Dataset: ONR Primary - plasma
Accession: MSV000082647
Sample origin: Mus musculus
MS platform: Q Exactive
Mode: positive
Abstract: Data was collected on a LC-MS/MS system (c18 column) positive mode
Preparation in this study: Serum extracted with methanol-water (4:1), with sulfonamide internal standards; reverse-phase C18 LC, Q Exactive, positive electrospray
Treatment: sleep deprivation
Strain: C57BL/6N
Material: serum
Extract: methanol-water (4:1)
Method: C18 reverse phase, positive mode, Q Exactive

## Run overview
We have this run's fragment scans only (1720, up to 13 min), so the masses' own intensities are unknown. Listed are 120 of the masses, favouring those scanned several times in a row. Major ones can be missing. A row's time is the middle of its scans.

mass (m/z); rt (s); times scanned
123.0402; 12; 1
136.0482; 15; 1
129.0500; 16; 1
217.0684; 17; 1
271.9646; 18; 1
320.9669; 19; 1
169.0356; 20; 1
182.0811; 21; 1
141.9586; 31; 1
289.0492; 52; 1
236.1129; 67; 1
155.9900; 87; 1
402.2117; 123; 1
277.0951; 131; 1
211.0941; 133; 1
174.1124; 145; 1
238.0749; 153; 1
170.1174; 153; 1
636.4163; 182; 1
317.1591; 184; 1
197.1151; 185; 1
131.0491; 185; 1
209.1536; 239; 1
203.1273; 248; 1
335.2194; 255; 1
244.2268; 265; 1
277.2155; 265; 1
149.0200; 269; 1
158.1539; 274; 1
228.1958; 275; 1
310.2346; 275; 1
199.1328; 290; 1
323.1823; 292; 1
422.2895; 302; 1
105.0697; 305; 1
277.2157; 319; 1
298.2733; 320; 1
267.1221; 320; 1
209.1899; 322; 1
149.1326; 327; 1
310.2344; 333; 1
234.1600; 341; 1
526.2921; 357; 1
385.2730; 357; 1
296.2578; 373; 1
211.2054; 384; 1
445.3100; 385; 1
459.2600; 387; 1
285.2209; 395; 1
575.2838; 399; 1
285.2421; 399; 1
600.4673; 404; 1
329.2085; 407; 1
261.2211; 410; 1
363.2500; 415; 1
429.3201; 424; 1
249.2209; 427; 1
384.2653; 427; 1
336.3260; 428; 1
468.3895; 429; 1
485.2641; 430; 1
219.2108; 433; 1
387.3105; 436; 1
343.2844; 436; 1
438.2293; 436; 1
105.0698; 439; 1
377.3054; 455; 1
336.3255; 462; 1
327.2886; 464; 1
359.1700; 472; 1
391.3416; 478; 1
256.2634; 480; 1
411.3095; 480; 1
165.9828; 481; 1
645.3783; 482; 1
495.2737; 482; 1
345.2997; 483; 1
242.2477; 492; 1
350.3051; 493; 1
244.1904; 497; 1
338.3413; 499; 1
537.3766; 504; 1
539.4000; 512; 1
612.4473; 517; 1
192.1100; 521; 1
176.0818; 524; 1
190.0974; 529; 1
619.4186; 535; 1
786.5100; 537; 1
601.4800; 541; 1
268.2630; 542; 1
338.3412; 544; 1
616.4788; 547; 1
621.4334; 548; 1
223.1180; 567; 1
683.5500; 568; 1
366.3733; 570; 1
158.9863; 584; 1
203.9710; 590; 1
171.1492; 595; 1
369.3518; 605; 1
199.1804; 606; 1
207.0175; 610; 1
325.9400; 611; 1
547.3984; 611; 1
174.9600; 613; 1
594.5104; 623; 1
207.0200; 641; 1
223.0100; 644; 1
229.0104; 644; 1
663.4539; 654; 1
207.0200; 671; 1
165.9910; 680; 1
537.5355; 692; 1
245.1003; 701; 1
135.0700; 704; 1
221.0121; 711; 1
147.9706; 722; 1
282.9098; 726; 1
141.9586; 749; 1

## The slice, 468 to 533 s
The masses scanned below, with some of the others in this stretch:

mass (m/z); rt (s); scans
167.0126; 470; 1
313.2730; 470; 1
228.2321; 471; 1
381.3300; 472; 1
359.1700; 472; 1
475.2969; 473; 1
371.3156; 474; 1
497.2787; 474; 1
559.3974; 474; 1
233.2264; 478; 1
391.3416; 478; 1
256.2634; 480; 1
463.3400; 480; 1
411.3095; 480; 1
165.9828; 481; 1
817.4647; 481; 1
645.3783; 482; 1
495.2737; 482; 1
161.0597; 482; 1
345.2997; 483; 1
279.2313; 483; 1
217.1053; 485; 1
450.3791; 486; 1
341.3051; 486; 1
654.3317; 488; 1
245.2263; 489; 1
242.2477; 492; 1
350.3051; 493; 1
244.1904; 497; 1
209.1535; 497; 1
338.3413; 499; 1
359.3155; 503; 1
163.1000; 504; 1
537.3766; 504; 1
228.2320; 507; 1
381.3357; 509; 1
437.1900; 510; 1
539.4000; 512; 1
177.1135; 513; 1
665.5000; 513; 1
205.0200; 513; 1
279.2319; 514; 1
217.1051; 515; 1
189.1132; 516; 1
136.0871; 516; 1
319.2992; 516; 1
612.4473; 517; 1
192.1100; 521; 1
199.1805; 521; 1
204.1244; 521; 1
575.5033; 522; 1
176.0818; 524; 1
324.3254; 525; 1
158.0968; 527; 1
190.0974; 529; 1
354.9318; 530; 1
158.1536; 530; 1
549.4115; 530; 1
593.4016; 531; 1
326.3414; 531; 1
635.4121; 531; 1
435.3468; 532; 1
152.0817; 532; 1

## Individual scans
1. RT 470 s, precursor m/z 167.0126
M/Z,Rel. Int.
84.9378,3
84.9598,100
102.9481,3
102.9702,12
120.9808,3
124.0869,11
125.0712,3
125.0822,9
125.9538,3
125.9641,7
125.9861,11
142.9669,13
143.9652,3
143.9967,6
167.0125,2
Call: Likely inorganic or metal-containing ion. (p = 0.80)

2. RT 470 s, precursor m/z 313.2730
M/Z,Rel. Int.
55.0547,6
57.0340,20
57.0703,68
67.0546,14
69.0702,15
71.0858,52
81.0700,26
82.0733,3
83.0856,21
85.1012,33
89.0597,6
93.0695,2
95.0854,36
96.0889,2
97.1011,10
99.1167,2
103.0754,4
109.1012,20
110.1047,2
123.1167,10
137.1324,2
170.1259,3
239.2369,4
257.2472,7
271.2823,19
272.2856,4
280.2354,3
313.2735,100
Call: The ion is C19H37O3+. (p = 1.00). Class: Glycerolipids.
Annotated peaks:
55.0547 = C4H7+
57.0340 = C3H5O+
57.0703 = C4H9+
67.0546 = C5H7+
69.0702 = C5H9+
71.0858 = C5H11+
81.0700 = C6H9+
83.0856 = C6H11+
85.1012 = C6H13+
95.0854 = C7H11+
97.1011 = C7H13+
103.0754 = C5H11O2+
109.1012 = C8H13+
123.1167 = C9H15+ (C10H22O3 lost)
239.2369 = C16H31O+ (C3H6O2 lost)
257.2472 = C16H33O2+ (C3H4O lost)
313.2735 = precursor

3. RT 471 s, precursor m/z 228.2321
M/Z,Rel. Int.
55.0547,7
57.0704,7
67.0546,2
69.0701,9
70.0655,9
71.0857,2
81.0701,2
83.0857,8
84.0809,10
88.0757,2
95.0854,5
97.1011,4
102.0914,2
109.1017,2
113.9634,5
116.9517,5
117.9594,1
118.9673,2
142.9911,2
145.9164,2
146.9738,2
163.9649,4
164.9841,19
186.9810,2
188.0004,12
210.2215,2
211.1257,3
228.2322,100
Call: Ion C14H30NO+, likely [M+H]+ of C14H29NO; structure open. (p = 0.73).
Structure candidates for C14H29NO [M+H]+, most likely first:
0.12 N-tetradecylidenehydroxylamine, CCCCCCCCCCCCCC=NO
0.88 not listed
Annotated peaks:
55.0547 = C4H7+ (C10H23NO lost)
57.0704 = C4H9+ (C10H21NO lost)
67.0546 = C5H7+
69.0701 = C5H9+ (C9H21NO lost)
70.0655 = C4H8N+ (C10H22O lost)
71.0857 = C5H11+ (C9H19NO lost)
81.0701 = C6H9+
83.0857 = C6H11+ (C8H19NO lost)
84.0809 = C5H10N+ (C9H20O lost)
88.0757 = C4H10NO+ (C10H20 lost)
95.0854 = C7H11+
97.1011 = C7H13+ (C7H17NO lost)
102.0914 = C5H12NO+ (C9H18 lost)
109.1017 = C8H13+
210.2215 = C14H28N+ (H2O lost)
228.2322 = precursor

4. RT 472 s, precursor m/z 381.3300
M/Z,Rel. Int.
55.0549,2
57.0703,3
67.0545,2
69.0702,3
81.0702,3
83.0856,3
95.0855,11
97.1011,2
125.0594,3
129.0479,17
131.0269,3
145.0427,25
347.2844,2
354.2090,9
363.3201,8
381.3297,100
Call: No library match. No confident formula. Mass differences fit H2O to 363.3201. Small ions: 125.0594 C7H9O2+, 97.1011 C7H13+, 95.0855 C7H11+, 83.0856 C6H11+, 81.0702 C6H9+, 69.0702 C5H9+, 67.0545 C5H7+, 57.0703 C4H9+, 55.0549 C4H7+.

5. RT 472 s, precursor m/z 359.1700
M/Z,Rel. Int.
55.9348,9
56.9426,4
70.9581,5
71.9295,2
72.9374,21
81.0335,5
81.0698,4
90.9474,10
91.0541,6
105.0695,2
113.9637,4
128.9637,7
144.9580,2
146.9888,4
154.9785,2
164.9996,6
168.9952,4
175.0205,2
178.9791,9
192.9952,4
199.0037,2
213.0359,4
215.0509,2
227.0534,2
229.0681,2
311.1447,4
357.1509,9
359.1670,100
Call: Probably not a sample metabolite as such: iron adduct ion, FeC17H35O2S+. (p = 0.81)

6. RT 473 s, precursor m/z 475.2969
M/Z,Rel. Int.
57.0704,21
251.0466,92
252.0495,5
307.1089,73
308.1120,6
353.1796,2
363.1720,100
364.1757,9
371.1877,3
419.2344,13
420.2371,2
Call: Ion C28H44O4P+, likely [M+H]+ of C28H43O4P; structure open. (p = 0.90). Class: Organic phosphoric acids and derivatives.
Annotated peaks:
57.0704 = C4H9+
251.0466 = C12H12O4P+
307.1089 = C16H20O4P+ (C12H24 lost)
363.1720 = C20H28O4P+ (C8H16 lost)
419.2344 = C24H36O4P+ (C4H8 lost)

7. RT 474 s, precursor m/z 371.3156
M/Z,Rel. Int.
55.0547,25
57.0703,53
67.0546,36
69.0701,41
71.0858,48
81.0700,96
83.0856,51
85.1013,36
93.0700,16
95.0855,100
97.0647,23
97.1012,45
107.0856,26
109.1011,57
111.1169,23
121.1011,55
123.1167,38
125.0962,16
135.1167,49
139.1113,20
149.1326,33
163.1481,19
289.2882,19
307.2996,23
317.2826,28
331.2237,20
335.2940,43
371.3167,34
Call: Likely Docosanedioate, O=C(O)CCCCCCCCCCCCCCCCCCCCC(=O)O or a close isomer (C22H42O4, [M+H]+). (p = 0.70). Class: Fatty Acyls.
Annotated peaks:
55.0547 = C4H7+
57.0703 = C4H9+
67.0546 = C5H7+
69.0701 = C5H9+
71.0858 = C5H11+
81.0700 = C6H9+
83.0856 = C6H11+
85.1013 = C6H13+
93.0700 = C7H9+
95.0855 = C7H11+
97.0647 = C6H9O+
97.1012 = C7H13+
107.0856 = C8H11+
109.1011 = C8H13+
111.1169 = C8H15+
121.1011 = C9H13+
123.1167 = C9H15+
125.0962 = C8H13O+
135.1167 = C10H15+
139.1113 = C9H15O+
149.1326 = C11H17+
163.1481 = C12H19+
289.2882 = C21H37+
307.2996 = C21H39O+ (CH2O2 + H2O lost)
317.2826 = C22H37O+ (3 H2O lost)
335.2940 = C22H39O2+ (2 H2O lost)
371.3167 = precursor

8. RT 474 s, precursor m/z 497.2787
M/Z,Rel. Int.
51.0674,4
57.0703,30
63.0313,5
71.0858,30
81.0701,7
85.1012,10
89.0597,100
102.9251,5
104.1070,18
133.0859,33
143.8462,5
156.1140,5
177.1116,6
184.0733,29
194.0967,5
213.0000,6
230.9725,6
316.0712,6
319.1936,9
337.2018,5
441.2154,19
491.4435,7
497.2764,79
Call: Elutes with scan 6, and the two masses fit one molecule, C28H43O4P, as [M+H]+ there and [M+Na]+ here. The ion is then C28H43NaO4P+.

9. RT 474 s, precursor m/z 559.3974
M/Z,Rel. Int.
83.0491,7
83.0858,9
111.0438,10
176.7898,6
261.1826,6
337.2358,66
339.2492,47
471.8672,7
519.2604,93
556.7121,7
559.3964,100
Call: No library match. No confident formula. Small ions: 111.0438 C6H7O2+, 83.0858 C6H11+, 83.0491 C5H7O+.

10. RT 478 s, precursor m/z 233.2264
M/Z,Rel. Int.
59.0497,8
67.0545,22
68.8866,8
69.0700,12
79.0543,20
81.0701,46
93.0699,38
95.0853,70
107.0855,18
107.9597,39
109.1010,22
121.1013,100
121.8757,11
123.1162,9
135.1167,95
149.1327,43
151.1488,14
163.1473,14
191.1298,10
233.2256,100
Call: The ion is C17H29+. (p = 1.00).
Annotated peaks:
67.0545 = C5H7+ (C12H22 lost)
69.0700 = C5H9+ (C12H20 lost)
79.0543 = C6H7+ (C11H22 lost)
81.0701 = C6H9+ (C11H20 lost)
93.0699 = C7H9+ (C10H20 lost)
95.0853 = C7H11+ (C10H18 lost)
107.0855 = C8H11+ (C9H18 lost)
109.1010 = C8H13+ (C9H16 lost)
121.1013 = C9H13+ (C8H16 lost)
123.1162 = C9H15+ (C8H14 lost)
135.1167 = C10H15+ (C7H14 lost)
149.1327 = C11H17+ (C6H12 lost)
151.1488 = C11H19+ (C6H10 lost)
163.1473 = C12H19+ (C5H10 lost)
233.2256 = precursor

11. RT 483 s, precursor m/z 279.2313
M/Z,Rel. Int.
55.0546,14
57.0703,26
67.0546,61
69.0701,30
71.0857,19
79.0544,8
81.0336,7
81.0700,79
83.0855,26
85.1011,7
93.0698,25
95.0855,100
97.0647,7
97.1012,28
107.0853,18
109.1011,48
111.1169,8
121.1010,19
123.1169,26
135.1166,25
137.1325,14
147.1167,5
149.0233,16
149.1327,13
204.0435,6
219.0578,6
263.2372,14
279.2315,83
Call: The ion is C18H31O2+. (p = 1.00). Class: Fatty Acyls.
Annotated peaks:
55.0546 = C4H7+
57.0703 = C4H9+
67.0546 = C5H7+
69.0701 = C5H9+
71.0857 = C5H11+
79.0544 = C6H7+
81.0336 = C5H5O+ (C13H26O lost)
81.0700 = C6H9+ (C12H22O2 lost)
83.0855 = C6H11+ (C12H20O2 lost)
85.1011 = C6H13+ (C12H18O2 lost)
93.0698 = C7H9+ (C11H22O2 lost)
95.0855 = C7H11+ (C11H20O2 lost)
97.0647 = C6H9O+ (C12H22O lost)
97.1012 = C7H13+ (C11H18O2 lost)
107.0853 = C8H11+ (C10H20O2 lost)
109.1011 = C8H13+ (C10H18O2 lost)
111.1169 = C8H15+ (C10H16O2 lost)
121.1010 = C9H13+ (C9H18O2 lost)
123.1169 = C9H15+ (C9H16O2 lost)
135.1166 = C10H15+ (C8H16O2 lost)
137.1325 = C10H17+ (C8H14O2 lost)
147.1167 = C11H15+ (C7H16O2 lost)
149.1327 = C11H17+ (C7H14O2 lost)
279.2315 = precursor

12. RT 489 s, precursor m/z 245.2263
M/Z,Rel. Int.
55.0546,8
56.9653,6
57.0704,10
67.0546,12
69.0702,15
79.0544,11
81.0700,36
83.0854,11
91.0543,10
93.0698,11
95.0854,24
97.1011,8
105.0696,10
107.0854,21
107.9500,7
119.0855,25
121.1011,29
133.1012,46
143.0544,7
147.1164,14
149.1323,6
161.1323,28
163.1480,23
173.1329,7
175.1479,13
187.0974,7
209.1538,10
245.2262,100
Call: The ion is C18H29+. (p = 1.00).
Annotated peaks:
55.0546 = C4H7+ (C14H22 lost)
57.0704 = C4H9+ (C14H20 lost)
67.0546 = C5H7+ (C13H22 lost)
69.0702 = C5H9+ (C13H20 lost)
79.0544 = C6H7+ (C12H22 lost)
81.0700 = C6H9+ (C12H20 lost)
83.0854 = C6H11+ (C12H18 lost)
91.0543 = C7H7+ (C11H22 lost)
93.0698 = C7H9+ (C11H20 lost)
95.0854 = C7H11+ (C11H18 lost)
97.1011 = C7H13+ (C11H16 lost)
105.0696 = C8H9+ (C10H20 lost)
107.0854 = C8H11+ (C10H18 lost)
119.0855 = C9H11+ (C9H18 lost)
121.1011 = C9H13+ (C9H16 lost)
133.1012 = C10H13+ (C8H16 lost)
147.1164 = C11H15+ (C7H14 lost)
149.1323 = C11H17+ (C7H12 lost)
161.1323 = C12H17+ (C6H12 lost)
163.1480 = C12H19+ (C6H10 lost)
173.1329 = C13H17+ (C5H12 lost)
175.1479 = C13H19+ (C5H10 lost)
245.2262 = precursor

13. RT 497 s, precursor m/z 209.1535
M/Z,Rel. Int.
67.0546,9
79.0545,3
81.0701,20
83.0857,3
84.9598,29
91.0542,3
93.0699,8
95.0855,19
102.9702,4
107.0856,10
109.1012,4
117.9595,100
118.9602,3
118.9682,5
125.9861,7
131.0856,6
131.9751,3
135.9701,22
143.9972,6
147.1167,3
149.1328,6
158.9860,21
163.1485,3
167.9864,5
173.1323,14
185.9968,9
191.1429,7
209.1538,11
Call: Best ion formula, uncertain: C13H21O2+. Some main peaks are unassigned, so the spectrum may be mixed.

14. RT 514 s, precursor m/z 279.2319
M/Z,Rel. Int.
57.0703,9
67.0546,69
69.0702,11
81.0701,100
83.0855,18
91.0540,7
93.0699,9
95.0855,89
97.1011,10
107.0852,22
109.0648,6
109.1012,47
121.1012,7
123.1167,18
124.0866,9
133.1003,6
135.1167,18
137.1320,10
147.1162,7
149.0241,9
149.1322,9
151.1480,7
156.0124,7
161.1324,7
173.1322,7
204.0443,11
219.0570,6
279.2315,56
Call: The ion is C18H31O2+. (p = 1.00).
Annotated peaks:
57.0703 = C4H9+
67.0546 = C5H7+
69.0702 = C5H9+
81.0701 = C6H9+ (C12H22O2 lost)
83.0855 = C6H11+ (C12H20O2 lost)
91.0540 = C7H7+ (C11H24O2 lost)
93.0699 = C7H9+ (C11H22O2 lost)
95.0855 = C7H11+ (C11H20O2 lost)
97.1011 = C7H13+ (C11H18O2 lost)
107.0852 = C8H11+ (C10H20O2 lost)
109.0648 = C7H9O+ (C11H22O lost)
109.1012 = C8H13+ (C10H18O2 lost)
121.1012 = C9H13+ (C9H18O2 lost)
123.1167 = C9H15+ (C9H16O2 lost)
133.1003 = C10H13+ (C8H18O2 lost)
135.1167 = C10H15+ (C8H16O2 lost)
137.1320 = C10H17+ (C8H14O2 lost)
147.1162 = C11H15+ (C7H16O2 lost)
149.1322 = C11H17+ (C7H14O2 lost)
151.1480 = C11H19+ (C7H12O2 lost)
161.1324 = C12H17+ (C6H14O2 lost)
279.2315 = precursor

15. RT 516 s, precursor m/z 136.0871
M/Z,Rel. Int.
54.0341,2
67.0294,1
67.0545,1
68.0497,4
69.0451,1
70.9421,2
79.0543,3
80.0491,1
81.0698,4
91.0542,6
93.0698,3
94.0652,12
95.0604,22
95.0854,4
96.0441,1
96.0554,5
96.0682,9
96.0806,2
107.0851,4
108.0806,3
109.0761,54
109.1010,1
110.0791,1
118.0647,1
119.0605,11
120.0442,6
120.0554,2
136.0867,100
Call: The ion is C7H10N3+. (p = 1.00).
Annotated peaks:
68.0497 = C4H6N+ (C3H4N2 lost)
79.0543 = C6H7+ (CH3N3 lost)
81.0698 = C6H9+ (CHN3 lost)
94.0652 = C6H8N+ (CH2N2 lost)
95.0604 = C5H7N2+ (C2H3N lost)
96.0554 = C4H6N3+ (C3H4 lost)
109.0761 = C6H9N2+ (HCN lost)
119.0605 = C7H7N2+ (NH3 lost)
136.0867 = precursor

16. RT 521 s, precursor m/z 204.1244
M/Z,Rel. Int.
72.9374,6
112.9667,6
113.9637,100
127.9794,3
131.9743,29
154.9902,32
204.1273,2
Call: Best ion formula, uncertain: C10H14N5+. This ion alone may not settle the call. Some main peaks are unassigned, so the spectrum may be mixed.

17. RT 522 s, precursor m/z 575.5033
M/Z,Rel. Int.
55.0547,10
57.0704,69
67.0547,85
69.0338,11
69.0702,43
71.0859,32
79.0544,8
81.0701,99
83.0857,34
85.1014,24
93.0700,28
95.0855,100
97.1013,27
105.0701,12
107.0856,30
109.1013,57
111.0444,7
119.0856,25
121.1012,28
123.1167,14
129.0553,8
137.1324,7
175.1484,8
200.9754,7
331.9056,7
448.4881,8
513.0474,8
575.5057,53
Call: Ion C37H67O4+, likely [M+H-H2O]+ of C37H68O5; structure open. (p = 0.92). Class: Glycerolipids.
Annotated peaks:
55.0547 = C4H7+
57.0704 = C4H9+
67.0547 = C5H7+
69.0338 = C4H5O+
69.0702 = C5H9+
71.0859 = C5H11+
79.0544 = C6H7+
81.0701 = C6H9+
83.0857 = C6H11+
85.1014 = C6H13+
93.0700 = C7H9+
95.0855 = C7H11+
97.1013 = C7H13+
105.0701 = C8H9+
107.0856 = C8H11+
109.1013 = C8H13+
111.0444 = C6H7O2+
119.0856 = C9H11+
121.1012 = C9H13+
123.1167 = C9H15+
129.0553 = C6H9O3+
137.1324 = C10H17+
175.1484 = C13H19+
575.5057 = precursor

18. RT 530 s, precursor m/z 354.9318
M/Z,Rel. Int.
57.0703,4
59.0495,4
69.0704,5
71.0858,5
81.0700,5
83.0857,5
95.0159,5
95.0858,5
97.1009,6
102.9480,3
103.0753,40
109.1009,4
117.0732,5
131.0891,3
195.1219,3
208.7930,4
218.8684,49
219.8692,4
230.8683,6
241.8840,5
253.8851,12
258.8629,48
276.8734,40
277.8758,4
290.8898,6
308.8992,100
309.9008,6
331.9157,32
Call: Likely inorganic or metal-containing ion. (p = 0.80)

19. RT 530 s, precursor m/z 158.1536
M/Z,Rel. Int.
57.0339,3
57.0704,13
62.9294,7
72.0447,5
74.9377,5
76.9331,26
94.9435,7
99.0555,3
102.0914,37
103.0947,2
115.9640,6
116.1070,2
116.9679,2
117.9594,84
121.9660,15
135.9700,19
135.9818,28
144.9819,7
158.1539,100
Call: Ion C9H20NO+, likely [M+H]+ of C9H19NO; structure open.

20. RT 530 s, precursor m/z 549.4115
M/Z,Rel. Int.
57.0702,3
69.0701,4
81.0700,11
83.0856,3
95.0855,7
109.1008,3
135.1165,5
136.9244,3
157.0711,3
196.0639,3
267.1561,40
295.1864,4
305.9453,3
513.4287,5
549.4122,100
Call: Best ion formula, uncertain: C31H58NaO6+. (p = 0.59).
Annotated peaks:
57.0702 = C4H9+
69.0701 = C5H9+
81.0700 = C6H9+
83.0856 = C6H11+
95.0855 = C7H11+
109.1008 = C8H13+
135.1165 = C10H15+
267.1561 = C13H24NaO4+
549.4122 = precursor

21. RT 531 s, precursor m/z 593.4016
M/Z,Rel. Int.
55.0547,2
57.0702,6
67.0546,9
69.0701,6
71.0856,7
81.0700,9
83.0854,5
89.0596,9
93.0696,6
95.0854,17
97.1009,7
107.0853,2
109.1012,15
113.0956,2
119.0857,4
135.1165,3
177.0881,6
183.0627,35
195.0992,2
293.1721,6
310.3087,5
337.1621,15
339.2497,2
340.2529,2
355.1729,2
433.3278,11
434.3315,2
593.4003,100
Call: Ion C32H58NaO8+, likely [M+Na]+ of C32H58O8; structure open. (p = 0.87).
Annotated peaks:
55.0547 = C4H7+
57.0702 = C4H9+
67.0546 = C5H7+
69.0701 = C5H9+
71.0856 = C5H11+
81.0700 = C6H9+
83.0854 = C6H11+
93.0696 = C7H9+
95.0854 = C7H11+
97.1009 = C7H13+
107.0853 = C8H11+
109.1012 = C8H13+
113.0956 = C7H13O+
119.0857 = C9H11+
135.1165 = C10H15+
177.0881 = C9H14NaO2+
183.0627 = C7H12NaO4+
195.0992 = C9H16NaO3+
293.1721 = C15H26NaO4+
337.1621 = C16H26NaO6+
339.2497 = C18H36NaO4+
355.1729 = C16H28NaO7+
433.3278 = C25H46NaO4+ (C7H12O4 lost)
593.4003 = precursor

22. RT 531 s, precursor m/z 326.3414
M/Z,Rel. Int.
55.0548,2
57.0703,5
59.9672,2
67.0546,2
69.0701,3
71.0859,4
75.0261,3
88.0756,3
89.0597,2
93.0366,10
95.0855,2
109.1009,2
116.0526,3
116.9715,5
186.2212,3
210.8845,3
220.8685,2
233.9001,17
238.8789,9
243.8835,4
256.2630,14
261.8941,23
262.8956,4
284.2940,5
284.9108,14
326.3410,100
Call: Best ion formula, uncertain: C21H44NO+.

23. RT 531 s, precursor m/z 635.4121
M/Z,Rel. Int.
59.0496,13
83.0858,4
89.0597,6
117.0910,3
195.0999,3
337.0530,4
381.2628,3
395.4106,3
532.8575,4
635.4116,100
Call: Best ion formula, uncertain: C36H59O9+. A better scan would help confirm this. (p = 0.66).
Annotated peaks:
59.0496 = C3H7O+
83.0858 = C6H11+
117.0910 = C6H13O2+
381.2628 = C22H37O5+
635.4116 = precursor

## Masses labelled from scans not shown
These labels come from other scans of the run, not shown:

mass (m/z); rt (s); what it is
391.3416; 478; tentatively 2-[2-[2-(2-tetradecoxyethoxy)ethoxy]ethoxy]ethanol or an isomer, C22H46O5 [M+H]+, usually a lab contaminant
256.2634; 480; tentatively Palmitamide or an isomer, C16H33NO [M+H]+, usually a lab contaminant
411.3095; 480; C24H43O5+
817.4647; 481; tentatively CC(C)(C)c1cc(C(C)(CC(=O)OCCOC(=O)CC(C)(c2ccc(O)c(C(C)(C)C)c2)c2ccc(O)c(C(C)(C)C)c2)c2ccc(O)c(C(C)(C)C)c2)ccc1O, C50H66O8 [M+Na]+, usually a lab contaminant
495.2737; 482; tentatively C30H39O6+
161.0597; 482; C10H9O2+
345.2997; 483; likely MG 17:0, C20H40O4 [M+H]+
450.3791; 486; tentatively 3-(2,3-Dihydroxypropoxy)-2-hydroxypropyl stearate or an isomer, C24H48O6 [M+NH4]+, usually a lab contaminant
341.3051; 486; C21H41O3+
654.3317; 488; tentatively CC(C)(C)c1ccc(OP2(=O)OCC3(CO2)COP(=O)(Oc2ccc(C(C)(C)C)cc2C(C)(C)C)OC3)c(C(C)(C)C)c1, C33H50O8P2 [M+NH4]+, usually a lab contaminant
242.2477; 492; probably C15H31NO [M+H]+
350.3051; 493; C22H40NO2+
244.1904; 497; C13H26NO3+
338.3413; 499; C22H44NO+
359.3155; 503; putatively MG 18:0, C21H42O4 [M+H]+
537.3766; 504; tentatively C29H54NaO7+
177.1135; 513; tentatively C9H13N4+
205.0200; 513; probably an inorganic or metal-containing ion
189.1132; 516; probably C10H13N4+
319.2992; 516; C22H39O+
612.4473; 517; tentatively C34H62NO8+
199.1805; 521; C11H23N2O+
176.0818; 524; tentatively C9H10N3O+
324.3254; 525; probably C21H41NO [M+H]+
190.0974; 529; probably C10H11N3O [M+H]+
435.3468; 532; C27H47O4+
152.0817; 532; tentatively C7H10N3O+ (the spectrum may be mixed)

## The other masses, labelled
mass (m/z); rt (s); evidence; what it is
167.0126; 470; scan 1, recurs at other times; probably an inorganic or metal-containing ion (perhaps background, or a peak's tail)
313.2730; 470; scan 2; C19H37O3+
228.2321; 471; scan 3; probably C14H29NO [M+H]+
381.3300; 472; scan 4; unknown
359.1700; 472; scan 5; probably an iron adduct ion
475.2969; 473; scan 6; probably C28H43O4P [M+H]+
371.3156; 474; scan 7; likely Docosanedioate or an isomer, C22H42O4 [M+H]+, though it lies in a PEG-type series
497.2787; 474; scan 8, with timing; probably [M+Na]+ of the molecule that gives 475.2969 (C28H43O4P)
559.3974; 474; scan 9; unknown
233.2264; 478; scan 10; C17H29+
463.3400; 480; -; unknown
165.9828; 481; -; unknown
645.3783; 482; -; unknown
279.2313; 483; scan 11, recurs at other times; C18H31O2+ (perhaps background, or a peak's tail)
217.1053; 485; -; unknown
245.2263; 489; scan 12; C18H29+
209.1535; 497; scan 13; tentatively C13H21O2+ (the spectrum may be mixed)
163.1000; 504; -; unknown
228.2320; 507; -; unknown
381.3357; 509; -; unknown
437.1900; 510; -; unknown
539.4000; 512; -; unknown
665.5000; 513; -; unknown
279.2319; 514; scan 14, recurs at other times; C18H31O2+ (perhaps background, or a peak's tail)
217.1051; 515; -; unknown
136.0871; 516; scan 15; C7H10N3+
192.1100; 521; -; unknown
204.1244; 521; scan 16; tentatively C10H14N5+ (the spectrum may be mixed)
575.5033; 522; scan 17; probably C37H68O5 [M+H-H2O]+
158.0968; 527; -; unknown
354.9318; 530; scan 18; probably an inorganic or metal-containing ion
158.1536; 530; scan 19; probably C9H19NO [M+H]+
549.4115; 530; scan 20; tentatively C31H58NaO6+
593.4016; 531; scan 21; probably C32H58O8 [M+Na]+
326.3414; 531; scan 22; tentatively C21H44NO+
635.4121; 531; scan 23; tentatively C36H59O9+

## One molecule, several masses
- At 473 s, 2 masses probably come from one molecule, C28H43O4P: 475.2969 [M+H]+ and 497.2787 [M+Na]+.